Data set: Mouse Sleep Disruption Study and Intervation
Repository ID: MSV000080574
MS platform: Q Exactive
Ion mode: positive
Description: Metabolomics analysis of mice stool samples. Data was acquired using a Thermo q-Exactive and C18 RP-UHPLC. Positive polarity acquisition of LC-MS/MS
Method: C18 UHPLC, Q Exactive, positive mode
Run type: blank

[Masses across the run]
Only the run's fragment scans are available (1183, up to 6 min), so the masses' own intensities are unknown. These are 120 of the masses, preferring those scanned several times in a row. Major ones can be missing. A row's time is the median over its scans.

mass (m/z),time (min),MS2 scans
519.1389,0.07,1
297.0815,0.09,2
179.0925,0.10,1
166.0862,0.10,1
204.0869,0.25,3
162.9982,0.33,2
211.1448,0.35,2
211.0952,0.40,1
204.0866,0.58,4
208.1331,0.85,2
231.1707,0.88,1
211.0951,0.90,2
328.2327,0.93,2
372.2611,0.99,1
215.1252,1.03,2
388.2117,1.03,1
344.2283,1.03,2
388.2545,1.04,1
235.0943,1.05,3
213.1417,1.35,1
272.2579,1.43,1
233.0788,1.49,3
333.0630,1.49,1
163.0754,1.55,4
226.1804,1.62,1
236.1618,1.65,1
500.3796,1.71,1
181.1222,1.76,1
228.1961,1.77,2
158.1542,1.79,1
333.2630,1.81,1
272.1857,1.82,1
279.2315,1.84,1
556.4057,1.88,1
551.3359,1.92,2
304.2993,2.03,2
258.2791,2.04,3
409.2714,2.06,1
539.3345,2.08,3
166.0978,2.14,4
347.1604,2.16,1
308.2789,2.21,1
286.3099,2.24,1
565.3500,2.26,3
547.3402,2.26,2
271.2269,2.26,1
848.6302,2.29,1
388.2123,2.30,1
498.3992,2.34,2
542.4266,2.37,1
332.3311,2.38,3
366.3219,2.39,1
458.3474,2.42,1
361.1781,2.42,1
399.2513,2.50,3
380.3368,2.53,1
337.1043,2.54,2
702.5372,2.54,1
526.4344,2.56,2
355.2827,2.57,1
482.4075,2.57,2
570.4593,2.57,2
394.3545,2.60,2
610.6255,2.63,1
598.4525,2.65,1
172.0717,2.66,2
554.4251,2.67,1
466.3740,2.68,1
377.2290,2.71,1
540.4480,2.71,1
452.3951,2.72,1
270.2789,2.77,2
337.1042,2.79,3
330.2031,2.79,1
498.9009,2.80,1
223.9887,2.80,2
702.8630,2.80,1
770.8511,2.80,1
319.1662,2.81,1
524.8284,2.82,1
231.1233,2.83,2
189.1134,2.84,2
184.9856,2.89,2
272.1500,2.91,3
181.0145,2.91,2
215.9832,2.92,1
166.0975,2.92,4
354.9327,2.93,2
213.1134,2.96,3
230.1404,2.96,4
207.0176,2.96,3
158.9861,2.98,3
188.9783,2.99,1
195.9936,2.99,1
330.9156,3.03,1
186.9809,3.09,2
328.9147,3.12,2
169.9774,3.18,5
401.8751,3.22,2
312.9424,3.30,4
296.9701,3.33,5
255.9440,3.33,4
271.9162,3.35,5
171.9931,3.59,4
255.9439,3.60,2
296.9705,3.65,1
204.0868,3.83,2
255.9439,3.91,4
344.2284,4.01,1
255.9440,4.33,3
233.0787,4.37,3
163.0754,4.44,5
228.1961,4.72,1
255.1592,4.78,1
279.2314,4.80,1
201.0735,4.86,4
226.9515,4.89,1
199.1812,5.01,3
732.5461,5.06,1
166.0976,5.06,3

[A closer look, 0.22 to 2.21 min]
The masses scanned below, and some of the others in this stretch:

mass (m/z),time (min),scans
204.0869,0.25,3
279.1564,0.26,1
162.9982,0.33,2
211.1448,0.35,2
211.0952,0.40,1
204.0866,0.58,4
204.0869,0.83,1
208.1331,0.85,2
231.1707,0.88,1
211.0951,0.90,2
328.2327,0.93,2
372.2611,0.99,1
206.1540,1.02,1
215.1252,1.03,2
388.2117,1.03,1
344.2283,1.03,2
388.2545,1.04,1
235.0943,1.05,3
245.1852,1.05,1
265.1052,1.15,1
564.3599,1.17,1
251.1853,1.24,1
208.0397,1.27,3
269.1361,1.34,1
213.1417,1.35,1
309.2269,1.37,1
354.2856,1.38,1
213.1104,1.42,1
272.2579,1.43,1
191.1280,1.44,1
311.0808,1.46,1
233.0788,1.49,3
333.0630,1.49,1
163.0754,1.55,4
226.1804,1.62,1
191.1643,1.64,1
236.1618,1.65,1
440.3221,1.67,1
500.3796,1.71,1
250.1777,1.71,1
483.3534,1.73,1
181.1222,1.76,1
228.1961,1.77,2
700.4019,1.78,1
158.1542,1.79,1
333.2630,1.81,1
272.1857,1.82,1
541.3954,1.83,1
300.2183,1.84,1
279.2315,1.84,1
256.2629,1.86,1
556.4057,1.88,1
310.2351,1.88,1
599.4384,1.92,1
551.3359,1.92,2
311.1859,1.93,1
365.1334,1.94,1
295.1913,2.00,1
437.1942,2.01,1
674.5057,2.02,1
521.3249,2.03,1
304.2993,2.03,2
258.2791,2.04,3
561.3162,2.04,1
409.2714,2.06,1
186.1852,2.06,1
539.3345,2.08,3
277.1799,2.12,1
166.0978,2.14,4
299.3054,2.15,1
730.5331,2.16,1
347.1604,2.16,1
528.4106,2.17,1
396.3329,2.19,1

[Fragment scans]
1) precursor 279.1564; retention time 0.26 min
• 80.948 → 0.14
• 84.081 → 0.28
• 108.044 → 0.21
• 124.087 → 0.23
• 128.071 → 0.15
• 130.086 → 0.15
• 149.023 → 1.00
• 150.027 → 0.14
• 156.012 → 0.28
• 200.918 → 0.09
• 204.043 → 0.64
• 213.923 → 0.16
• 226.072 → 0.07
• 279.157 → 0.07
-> Tentatively NC(CCCCNCC(=O)C(O)C(O)CO)C(=O)O (C11H22N2O6, [M+H]+). A better scan would help confirm this.
Fragment ions:
  84.081: C5H10N+ loss of C6H13NO6
  108.044: C6H6NO+
  128.071: C6H10NO2+ loss of C5H13NO4
  130.086: C6H12NO2+ loss of C5H11NO4
  149.023: C8H5O3+
  279.157: C11H23N2O6+ precursor
Structure candidates for C11H22N2O6 [M+H]+, most likely first:
  NC(CCCCNCC(=O)C(O)C(O)CO)C(=O)O, p=0.59
  something else, p=0.41

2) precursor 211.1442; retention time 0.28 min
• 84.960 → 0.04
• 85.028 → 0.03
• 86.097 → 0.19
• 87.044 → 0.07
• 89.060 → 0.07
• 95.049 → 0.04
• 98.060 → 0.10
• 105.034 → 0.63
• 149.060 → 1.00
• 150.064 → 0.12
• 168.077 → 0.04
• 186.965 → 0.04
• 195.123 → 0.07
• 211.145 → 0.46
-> The ion is C11H19N2O2+.

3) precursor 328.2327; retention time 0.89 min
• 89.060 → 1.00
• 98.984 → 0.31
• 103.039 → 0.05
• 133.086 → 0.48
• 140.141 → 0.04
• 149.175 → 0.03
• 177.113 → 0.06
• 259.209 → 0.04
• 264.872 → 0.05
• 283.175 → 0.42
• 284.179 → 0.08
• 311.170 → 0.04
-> Ion C14H34NO7+, likely [M+NH4]+ of C14H30O7; structure open. Class: Organooxygen compounds.
Fragment ions:
  89.060: C4H9O2+
  103.039: C4H7O3+
  133.086: C6H13O3+
  177.113: C8H17O4+
  283.175: C12H27O7+ loss of C2H7N
Structure candidates for C14H30O7 [M+NH4]+, most likely first:
  CCOCCOCCOCCOCCOCCOCCO, p=0.36
  something else, p=0.64

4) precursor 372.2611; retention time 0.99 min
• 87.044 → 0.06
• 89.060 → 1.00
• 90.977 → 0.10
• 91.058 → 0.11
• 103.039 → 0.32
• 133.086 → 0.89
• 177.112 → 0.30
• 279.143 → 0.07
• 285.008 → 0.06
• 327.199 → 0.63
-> Ion C16H38NO8+, likely [M+NH4]+ of C16H34O8; structure open.
Fragment ions:
  87.044: C4H7O2+
  89.060: C4H9O2+
  103.039: C4H7O3+
  133.086: C6H13O3+
  177.112: C8H17O4+
  327.199: C14H31O8+ loss of C2H7N

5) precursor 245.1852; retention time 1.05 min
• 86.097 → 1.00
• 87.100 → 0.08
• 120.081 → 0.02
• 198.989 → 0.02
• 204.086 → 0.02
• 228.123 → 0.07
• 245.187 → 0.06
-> Ion C12H25N2O3+, likely [M+H]+ of C12H24N2O3; structure open. Class: Carboxylic acids and derivatives.
Fragment ions:
  86.097: C5H12N+ loss of C7H13NO3
  245.187: C12H25N2O3+ precursor
Structure candidates for C12H24N2O3 [M+H]+, most likely first:
  Isoleucylisoleucine, CCC(C)C(N)C(=O)NC(C(=O)O)C(C)CC, p=0.06
  Leucylleucine, CC(C)CC(N)C(=O)NC(CC(C)C)C(=O)O, p=0.05
  H-Leu-Ile-OH, CCC(C)C(NC(=O)C(N)CC(C)C)C(=O)O, p=0.05
  H-Ile-Leu-OH, CCC(C)C(N)C(=O)NC(CC(C)C)C(=O)O, p=0.04
  something else, p=0.80

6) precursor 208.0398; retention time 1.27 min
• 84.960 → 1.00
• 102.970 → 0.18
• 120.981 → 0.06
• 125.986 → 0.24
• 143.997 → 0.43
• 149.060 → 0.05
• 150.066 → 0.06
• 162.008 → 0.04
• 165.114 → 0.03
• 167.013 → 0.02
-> Reads as calcium adduct ion (CaC7H10N3O2+).

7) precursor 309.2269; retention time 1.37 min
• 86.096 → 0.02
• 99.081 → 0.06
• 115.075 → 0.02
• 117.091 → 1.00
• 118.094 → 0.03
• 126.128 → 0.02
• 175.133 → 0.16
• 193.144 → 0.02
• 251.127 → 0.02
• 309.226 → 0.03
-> Tentatively PPG (5), CC(O)COC(C)COC(C)COC(C)COC(C)CO or a related isomer (C15H32O6, [M+H]+).
Fragment ions:
  99.081: C6H11O+
  117.091: C6H13O2+ loss of C9H20O4
  175.133: C9H19O3+ loss of C6H14O3
  309.226: C15H33O6+ precursor
Structure candidates for C15H32O6 [M+H]+, most likely first:
  PPG (5), CC(O)COC(C)COC(C)COC(C)COC(C)CO, p=0.20
  OCCCOCCCOCCCOCCCOCCCO, p=0.10
  CC(O)COCC(C)OC(C)COCC(C)OC(C)CO, p=0.08
  CC(O)COC(C)COCC(C)OCC(C)OCC(C)O, p=0.05
  CC(O)COCC(C)OCC(C)OCC(C)OCC(C)O (in silico), p=0.03
  something else, p=0.54

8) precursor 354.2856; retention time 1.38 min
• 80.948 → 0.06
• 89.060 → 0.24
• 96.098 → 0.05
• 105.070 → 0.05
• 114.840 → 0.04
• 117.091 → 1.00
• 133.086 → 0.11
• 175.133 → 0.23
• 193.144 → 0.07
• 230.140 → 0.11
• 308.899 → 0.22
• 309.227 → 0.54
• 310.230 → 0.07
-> Ion C17H40NO6+, likely [M+NH4]+ of C17H36O6; structure open.
Fragment ions:
  89.060: C4H9O2+
  105.070: C8H9+
  117.091: C6H13O2+
  133.086: C6H13O3+
  175.133: C9H19O3+
  193.144: C9H21O4+ loss of C8H19NO2
  309.227: C15H33O6+ loss of C2H7N
Structure candidates for C17H36O6 [M+NH4]+, most likely first:
  CCOCC(C)OCC(C)OCC(C)OCC(C)OCC(C)O, p=0.13
  CCOC(C)COC(C)COC(C)COC(C)COC(C)CO, p=0.05
  something else, p=0.82

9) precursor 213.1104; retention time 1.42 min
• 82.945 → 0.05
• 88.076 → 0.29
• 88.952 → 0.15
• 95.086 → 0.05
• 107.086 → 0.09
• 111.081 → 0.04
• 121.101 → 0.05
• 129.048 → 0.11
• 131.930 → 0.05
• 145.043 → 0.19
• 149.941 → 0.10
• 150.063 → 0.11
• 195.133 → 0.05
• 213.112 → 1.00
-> By mass alone: 121.101 C9H13+, 107.086 C8H11+, 95.086 C7H11+, 88.076 C4H10NO+.

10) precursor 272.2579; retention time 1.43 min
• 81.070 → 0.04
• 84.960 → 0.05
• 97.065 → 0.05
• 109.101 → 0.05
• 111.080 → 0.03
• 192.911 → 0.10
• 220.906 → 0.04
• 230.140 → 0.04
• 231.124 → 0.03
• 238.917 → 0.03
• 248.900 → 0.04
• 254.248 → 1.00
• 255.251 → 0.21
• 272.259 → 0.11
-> Ion C16H34NO2+, likely [M+H]+ of C16H33NO2; structure open.
Fragment ions:
  81.070: C6H9+
  97.065: C6H9O+
  109.101: C8H13+
  254.248: C16H32NO+ loss of H2O
  272.259: C16H34NO2+ precursor

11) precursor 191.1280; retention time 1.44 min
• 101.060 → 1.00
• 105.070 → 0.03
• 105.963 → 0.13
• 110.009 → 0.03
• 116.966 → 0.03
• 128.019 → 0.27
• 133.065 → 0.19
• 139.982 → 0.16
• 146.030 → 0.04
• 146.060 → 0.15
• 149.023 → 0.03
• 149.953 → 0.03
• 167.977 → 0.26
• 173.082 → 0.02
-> Ion C9H19O4+, likely [M+H]+ of C9H18O4; structure open. Some main peaks are unassigned, so the spectrum may be mixed.

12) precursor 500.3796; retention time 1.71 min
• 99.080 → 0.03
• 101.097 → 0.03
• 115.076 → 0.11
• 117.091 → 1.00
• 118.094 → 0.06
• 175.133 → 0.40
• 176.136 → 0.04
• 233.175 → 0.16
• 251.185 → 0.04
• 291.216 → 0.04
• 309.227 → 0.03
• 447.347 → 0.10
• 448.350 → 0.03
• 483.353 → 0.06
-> PPG (8), CC(O)COC(C)COC(C)COC(C)COC(C)COC(C)COC(C)COC(C)CO or a close isomer (C24H50O9, [M+NH4]+).
Fragment ions:
  115.076: C6H11O2+
  117.091: C6H13O2+
  175.133: C9H19O3+
  233.175: C12H25O4+
  483.353: C24H51O9+ loss of NH3
Structure candidates for C24H50O9 [M+NH4]+, most likely first:
  PPG (8), CC(O)COC(C)COC(C)COC(C)COC(C)COC(C)COC(C)COC(C)CO, p=0.47
  OCCCOCCCOCCCOCCCOCCCOCCCOCCCOCCCO, p=0.05
  CC(O)COC(C)COC(C)COC(C)COCC(C)OCC(C)OCC(C)OCC(C)O, p=0.04
  something else, p=0.44

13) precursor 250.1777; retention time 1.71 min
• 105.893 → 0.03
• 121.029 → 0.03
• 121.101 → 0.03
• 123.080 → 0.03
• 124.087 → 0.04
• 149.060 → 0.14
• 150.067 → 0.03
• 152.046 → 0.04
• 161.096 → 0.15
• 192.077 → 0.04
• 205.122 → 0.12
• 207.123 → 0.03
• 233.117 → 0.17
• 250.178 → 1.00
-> The ion is C13H25NNaO2+. This ion alone may not settle the call.

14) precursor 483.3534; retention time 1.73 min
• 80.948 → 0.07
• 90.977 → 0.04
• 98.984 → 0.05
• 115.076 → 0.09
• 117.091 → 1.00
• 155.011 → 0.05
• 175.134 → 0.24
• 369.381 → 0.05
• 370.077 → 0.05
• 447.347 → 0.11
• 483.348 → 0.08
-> Elutes with scan 12, and the two masses fit one molecule, C24H50O9, as [M+NH4]+ there and [M+H]+ here. Tentatively PPG (8), CC(O)COC(C)COC(C)COC(C)COC(C)COC(C)COC(C)COC(C)CO (C24H50O9, [M+H]+). Class: Organooxygen compounds.
Fragment ions:
  115.076: C6H11O2+
  117.091: C6H13O2+
  175.134: C9H19O3+
  483.348: C24H51O9+ precursor
Structure candidates for C24H50O9 [M+H]+, most likely first:
  PPG (8), CC(O)COC(C)COC(C)COC(C)COC(C)COC(C)COC(C)COC(C)CO, p=0.60
  CC(O)COC(C)COC(C)COC(C)COCC(C)OCC(C)OCC(C)OCC(C)O, p=0.06
  OCCCOCCCOCCCOCCCOCCCOCCCOCCCOCCCO, p=0.06
  something else, p=0.28

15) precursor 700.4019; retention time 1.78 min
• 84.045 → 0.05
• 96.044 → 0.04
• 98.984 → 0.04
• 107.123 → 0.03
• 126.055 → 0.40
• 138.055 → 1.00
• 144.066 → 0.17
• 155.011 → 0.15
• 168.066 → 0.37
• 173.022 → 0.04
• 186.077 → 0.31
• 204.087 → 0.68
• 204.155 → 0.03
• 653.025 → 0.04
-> By mass alone: 144.066 C6H10NO3+. Ranked ion formulas (unconfirmed): C37H59NNaO10+ 0.09.

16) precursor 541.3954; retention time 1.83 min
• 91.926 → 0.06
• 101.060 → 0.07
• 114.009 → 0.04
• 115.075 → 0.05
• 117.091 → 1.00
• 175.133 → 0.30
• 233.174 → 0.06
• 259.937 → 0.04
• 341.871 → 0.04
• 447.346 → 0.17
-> Tentatively PPG (9), CC(O)COC(C)COC(C)COC(C)COC(C)COC(C)COC(C)COC(C)COC(C)CO (C27H56O10, [M+H]+).
Fragment ions:
  101.060: C5H9O2+
  115.075: C6H11O2+
  117.091: C6H13O2+
  175.133: C9H19O3+
  233.174: C12H25O4+
Structure candidates for C27H56O10 [M+H]+, most likely first:
  PPG (9), CC(O)COC(C)COC(C)COC(C)COC(C)COC(C)COC(C)COC(C)COC(C)CO, p=0.65
  something else, p=0.35

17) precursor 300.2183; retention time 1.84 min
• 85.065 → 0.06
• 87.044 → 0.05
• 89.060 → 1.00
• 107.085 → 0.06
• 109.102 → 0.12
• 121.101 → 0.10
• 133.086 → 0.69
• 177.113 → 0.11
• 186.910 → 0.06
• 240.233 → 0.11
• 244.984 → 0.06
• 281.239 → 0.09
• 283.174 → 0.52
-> By mass alone: 121.101 C9H13+, 109.102 C8H13+, 107.085 C8H11+, 89.060 C4H9O2+, 87.044 C4H7O2+.

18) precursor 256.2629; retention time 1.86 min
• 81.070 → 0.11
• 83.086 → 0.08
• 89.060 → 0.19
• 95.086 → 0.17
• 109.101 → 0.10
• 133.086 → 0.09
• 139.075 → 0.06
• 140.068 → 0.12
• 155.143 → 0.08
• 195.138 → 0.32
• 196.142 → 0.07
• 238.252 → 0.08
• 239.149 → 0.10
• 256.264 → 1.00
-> Ion C16H34NO+, likely [M+H]+ of C16H33NO; structure open.

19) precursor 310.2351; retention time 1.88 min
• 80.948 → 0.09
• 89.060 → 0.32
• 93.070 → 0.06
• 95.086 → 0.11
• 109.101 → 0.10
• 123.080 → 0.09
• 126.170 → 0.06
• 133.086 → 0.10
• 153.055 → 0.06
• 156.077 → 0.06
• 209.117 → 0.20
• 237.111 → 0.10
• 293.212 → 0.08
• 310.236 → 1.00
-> By mass alone: 109.101 C8H13+, 95.086 C7H11+, 93.070 C7H9+, 89.060 C4H9O2+.

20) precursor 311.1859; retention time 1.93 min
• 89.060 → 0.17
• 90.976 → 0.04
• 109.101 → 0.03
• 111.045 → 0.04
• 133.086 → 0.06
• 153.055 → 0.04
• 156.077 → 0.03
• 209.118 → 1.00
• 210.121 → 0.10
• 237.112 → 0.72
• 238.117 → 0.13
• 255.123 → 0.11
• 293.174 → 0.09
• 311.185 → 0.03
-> Ion C17H27O5+, likely [M+H]+ of C17H26O5; structure open.
Fragment ions:
  209.118: C12H17O3+ loss of C5H10O2
  237.112: C13H17O4+ loss of C4H10O
  255.123: C13H19O5+ loss of C4H8
  293.174: C17H25O4+ loss of H2O
  311.185: C17H27O5+ precursor

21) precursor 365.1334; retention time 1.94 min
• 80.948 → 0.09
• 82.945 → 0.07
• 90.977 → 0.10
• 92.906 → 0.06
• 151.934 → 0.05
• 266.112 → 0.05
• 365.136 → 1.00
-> Best ion formula, uncertain: C20H22NaO5+. A better scan would help confirm this.

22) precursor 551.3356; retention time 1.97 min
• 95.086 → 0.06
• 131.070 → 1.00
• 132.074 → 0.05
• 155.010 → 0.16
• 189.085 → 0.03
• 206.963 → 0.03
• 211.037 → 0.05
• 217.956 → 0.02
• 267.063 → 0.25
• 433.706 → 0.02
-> Best ion formula, uncertain: C27H52O9P+.
Fragment ions:
  95.086: C7H11+
  131.070: C6H11O3+
  155.010: C3H8O5P+
  211.037: C6H12O6P+

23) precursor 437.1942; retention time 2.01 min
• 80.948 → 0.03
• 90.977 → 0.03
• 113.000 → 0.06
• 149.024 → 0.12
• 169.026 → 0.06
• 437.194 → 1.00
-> Best ion formula, uncertain: C24H30NaO6+.
Fragment ions:
  149.024: C8H5O3+
  169.026: C9H6NaO2+
  437.194: C24H30NaO6+ precursor

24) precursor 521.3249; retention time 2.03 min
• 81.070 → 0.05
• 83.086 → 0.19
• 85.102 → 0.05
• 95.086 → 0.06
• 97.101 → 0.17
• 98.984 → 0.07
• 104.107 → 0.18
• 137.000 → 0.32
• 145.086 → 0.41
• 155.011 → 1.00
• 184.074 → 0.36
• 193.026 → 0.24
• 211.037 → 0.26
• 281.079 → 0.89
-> By mass alone: 104.107 C5H14NO+, 97.101 C7H13+, 95.086 C7H11+, 85.102 C6H13+, 83.086 C6H11+, 81.070 C6H9+.

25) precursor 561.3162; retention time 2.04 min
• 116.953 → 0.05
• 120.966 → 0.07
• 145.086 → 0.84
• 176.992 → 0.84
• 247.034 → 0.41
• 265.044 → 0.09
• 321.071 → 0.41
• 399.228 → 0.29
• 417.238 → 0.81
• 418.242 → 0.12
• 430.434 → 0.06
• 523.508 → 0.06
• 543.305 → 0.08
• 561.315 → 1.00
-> Best ion formula, uncertain: C26H51NaO9P+.
Fragment ions:
  145.086: C7H13O3+
  176.992: C3H7NaO5P+
  247.034: C7H13NaO6P+
  265.044: C7H15NaO7P+
  321.071: C10H19NaO8P+
  399.228: C19H37NaO5P+ loss of C7H14O4
  543.305: C26H49NaO8P+ loss of H2O
  561.315: C26H51NaO9P+ precursor

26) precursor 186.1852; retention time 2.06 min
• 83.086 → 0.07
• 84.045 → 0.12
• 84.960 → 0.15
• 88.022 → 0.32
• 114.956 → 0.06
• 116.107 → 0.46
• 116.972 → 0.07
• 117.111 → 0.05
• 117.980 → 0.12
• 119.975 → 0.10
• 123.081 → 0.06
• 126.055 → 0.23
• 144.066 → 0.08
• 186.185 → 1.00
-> Ion C11H24NO+, likely [M+H]+ of C11H23NO; structure open.

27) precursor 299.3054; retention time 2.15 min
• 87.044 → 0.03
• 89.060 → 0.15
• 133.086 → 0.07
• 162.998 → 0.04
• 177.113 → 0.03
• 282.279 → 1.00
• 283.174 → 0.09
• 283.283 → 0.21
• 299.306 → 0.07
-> Ion C18H39N2O+, likely [M+H]+ of C18H38N2O; structure open.
Fragment ions:
  282.279: C18H36NO+ loss of NH3
  299.306: C18H39N2O+ precursor
Structure candidates for C18H38N2O [M+H]+, most likely first:
  N-(2-aminoethyl)hexadecanamide, CCCCCCCCCCCCCCCC(=O)NCCN, p=0.15
  CCCCCCCCCCCCCCC(=O)NCCCN (in silico), p=0.08
  something else, p=0.77

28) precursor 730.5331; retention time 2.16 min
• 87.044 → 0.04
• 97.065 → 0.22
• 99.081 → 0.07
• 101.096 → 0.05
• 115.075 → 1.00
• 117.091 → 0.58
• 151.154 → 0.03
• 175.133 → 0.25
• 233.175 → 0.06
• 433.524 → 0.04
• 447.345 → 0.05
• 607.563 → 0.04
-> Ion C36H76NO13+, likely [M+NH4]+ of C36H72O13; structure open.
Fragment ions:
  87.044: C4H7O2+
  97.065: C6H9O+
  99.081: C6H11O+
  101.096: C6H13O+
  115.075: C6H11O2+
  117.091: C6H13O2+
  175.133: C9H19O3+
  233.175: C12H25O4+
Structure candidates for C36H72O13 [M+NH4]+, most likely first:
  CC(O)COC(C)COC(C)COC(C)COC(C)COC(C)COC(C)COC(C)COC(C)COC(C)COC(C)COCC1CO1 (in silico), p=0.11
  something else, p=0.89

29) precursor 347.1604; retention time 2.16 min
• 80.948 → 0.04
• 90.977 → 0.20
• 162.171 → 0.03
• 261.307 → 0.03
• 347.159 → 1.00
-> Best ion formula, uncertain: C18H23N2O5+. This ion alone may not settle the call.

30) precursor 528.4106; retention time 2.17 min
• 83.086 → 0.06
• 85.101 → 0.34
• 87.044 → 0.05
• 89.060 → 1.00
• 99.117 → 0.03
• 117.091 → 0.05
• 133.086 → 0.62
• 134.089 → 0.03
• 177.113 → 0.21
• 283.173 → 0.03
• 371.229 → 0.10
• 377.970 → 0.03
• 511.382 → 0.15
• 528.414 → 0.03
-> Tentatively CCCCCCCCCCOCCOCCOCCOCCOCCOCCOCCOCCO or a related isomer (C26H54O9, [M+NH4]+). Class: Organooxygen compounds.
Fragment ions:
  83.086: C6H11+
  85.101: C6H13+
  87.044: C4H7O2+
  89.060: C4H9O2+
  117.091: C6H13O2+
  133.086: C6H13O3+
  177.113: C8H17O4+
  371.229: C16H35O9+ loss of C10H23N
  511.382: C26H55O9+ loss of NH3
  528.414: C26H58NO9+ precursor
Structure candidates for C26H54O9 [M+NH4]+, most likely first:
  CCCCCCCCCCOCCOCCOCCOCCOCCOCCOCCOCCO, p=0.40
  something else, p=0.60

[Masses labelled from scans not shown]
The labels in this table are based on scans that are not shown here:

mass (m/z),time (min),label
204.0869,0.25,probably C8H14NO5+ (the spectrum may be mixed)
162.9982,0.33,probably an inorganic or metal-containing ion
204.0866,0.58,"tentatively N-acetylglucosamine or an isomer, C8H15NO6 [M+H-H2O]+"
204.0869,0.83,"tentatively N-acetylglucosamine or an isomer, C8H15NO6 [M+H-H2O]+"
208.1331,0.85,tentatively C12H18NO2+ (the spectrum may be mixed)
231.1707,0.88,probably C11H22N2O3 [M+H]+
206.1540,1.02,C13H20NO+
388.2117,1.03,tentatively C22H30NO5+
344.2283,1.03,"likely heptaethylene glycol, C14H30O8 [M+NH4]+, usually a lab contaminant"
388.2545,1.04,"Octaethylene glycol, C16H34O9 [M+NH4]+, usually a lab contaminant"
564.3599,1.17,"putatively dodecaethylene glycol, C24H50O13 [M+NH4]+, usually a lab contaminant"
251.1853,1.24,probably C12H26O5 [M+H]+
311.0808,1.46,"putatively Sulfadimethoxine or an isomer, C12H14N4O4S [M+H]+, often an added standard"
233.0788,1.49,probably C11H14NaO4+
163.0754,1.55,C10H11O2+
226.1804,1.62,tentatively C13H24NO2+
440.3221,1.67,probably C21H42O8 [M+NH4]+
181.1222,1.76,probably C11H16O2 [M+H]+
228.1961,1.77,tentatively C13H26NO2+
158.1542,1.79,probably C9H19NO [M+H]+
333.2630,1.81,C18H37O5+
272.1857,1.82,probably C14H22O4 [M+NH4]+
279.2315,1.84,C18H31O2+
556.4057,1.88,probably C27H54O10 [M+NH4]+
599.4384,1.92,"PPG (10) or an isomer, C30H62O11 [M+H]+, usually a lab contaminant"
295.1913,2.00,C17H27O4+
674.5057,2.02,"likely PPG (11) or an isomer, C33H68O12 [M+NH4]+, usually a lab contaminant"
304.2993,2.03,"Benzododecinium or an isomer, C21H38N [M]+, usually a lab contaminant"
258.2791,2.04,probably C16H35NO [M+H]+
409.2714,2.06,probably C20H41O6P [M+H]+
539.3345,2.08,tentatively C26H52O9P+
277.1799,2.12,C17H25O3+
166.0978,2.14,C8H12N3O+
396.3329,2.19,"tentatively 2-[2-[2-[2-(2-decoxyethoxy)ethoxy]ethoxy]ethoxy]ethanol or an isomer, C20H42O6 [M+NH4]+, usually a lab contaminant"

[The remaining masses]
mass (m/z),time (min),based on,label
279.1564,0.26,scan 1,"tentatively NC(CCCCNCC(=O)C(O)C(O)CO)C(=O)O, C11H22N2O6 [M+H]+"
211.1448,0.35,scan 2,probably C11H19N2O2+
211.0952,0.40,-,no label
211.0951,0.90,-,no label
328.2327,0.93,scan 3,probably C14H30O7 [M+NH4]+
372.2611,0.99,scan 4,probably C16H34O8 [M+NH4]+
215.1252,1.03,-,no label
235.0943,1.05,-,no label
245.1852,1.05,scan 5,probably C12H24N2O3 [M+H]+
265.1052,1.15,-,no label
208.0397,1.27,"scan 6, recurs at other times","probably a calcium adduct ion (perhaps background, or a peak's tail)"
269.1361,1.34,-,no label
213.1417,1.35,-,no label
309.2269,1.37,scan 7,"tentatively PPG (5) or an isomer, C15H32O6 [M+H]+, usually a lab contaminant"
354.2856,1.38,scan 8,probably C17H36O6 [M+NH4]+
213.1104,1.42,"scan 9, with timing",probably [M+Na]+ of the molecule that gives 191.1280 (C9H18O4)
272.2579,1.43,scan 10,probably C16H33NO2 [M+H]+
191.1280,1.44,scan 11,probably C9H18O4 [M+H]+ (the spectrum may be mixed)
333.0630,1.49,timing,"probably [M+Na]+ of the molecule that gives 311.0808 (putatively Sulfadimethoxine or an isomer), often an added standard"
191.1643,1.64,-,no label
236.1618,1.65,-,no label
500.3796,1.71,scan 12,"PPG (8) or an isomer, C24H50O9 [M+NH4]+, usually a lab contaminant"
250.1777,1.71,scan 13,probably C13H25NNaO2+
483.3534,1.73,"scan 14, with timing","probably [M+H]+ of the molecule that gives 500.3796 (PPG (8) or an isomer), usually a lab contaminant"
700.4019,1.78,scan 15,no label
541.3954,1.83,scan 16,"tentatively PPG (9), C27H56O10 [M+H]+, usually a lab contaminant"
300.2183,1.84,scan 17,no label
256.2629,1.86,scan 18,probably C16H33NO [M+H]+
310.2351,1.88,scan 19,no label
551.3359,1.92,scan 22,tentatively C27H52O9P+
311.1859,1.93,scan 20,probably C17H26O5 [M+H]+
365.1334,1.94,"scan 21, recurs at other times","tentatively C20H22NaO5+ (perhaps background, or a peak's tail)"
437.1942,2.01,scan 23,tentatively C24H30NaO6+
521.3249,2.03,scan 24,no label
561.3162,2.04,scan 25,tentatively C26H51NaO9P+
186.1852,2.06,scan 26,probably C11H23NO [M+H]+
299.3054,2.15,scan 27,probably C18H38N2O [M+H]+
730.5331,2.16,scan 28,probably C36H72O13 [M+NH4]+
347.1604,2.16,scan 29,tentatively C18H23N2O5+
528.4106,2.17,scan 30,"tentatively CCCCCCCCCCOCCOCCOCCOCCOCCOCCOCCOCCO or an isomer, C26H54O9 [M+NH4]+, usually a lab contaminant"

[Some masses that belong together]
- At 1.44 min, 2 masses probably come from one molecule, C9H18O4: 191.1280 [M+H]+ and 213.1104 [M+Na]+.
- At 1.46 min, 2 masses probably come from one molecule, putatively Sulfadimethoxine or an isomer (C12H14N4O4S), often an added standard: 311.0808 [M+H]+ and 333.0630 [M+Na]+.
- At 1.71 min, 2 masses probably come from one molecule, PPG (8) or an isomer (C24H50O9), usually a lab contaminant: 500.3796 [M+NH4]+ and 483.3534 [M+H]+.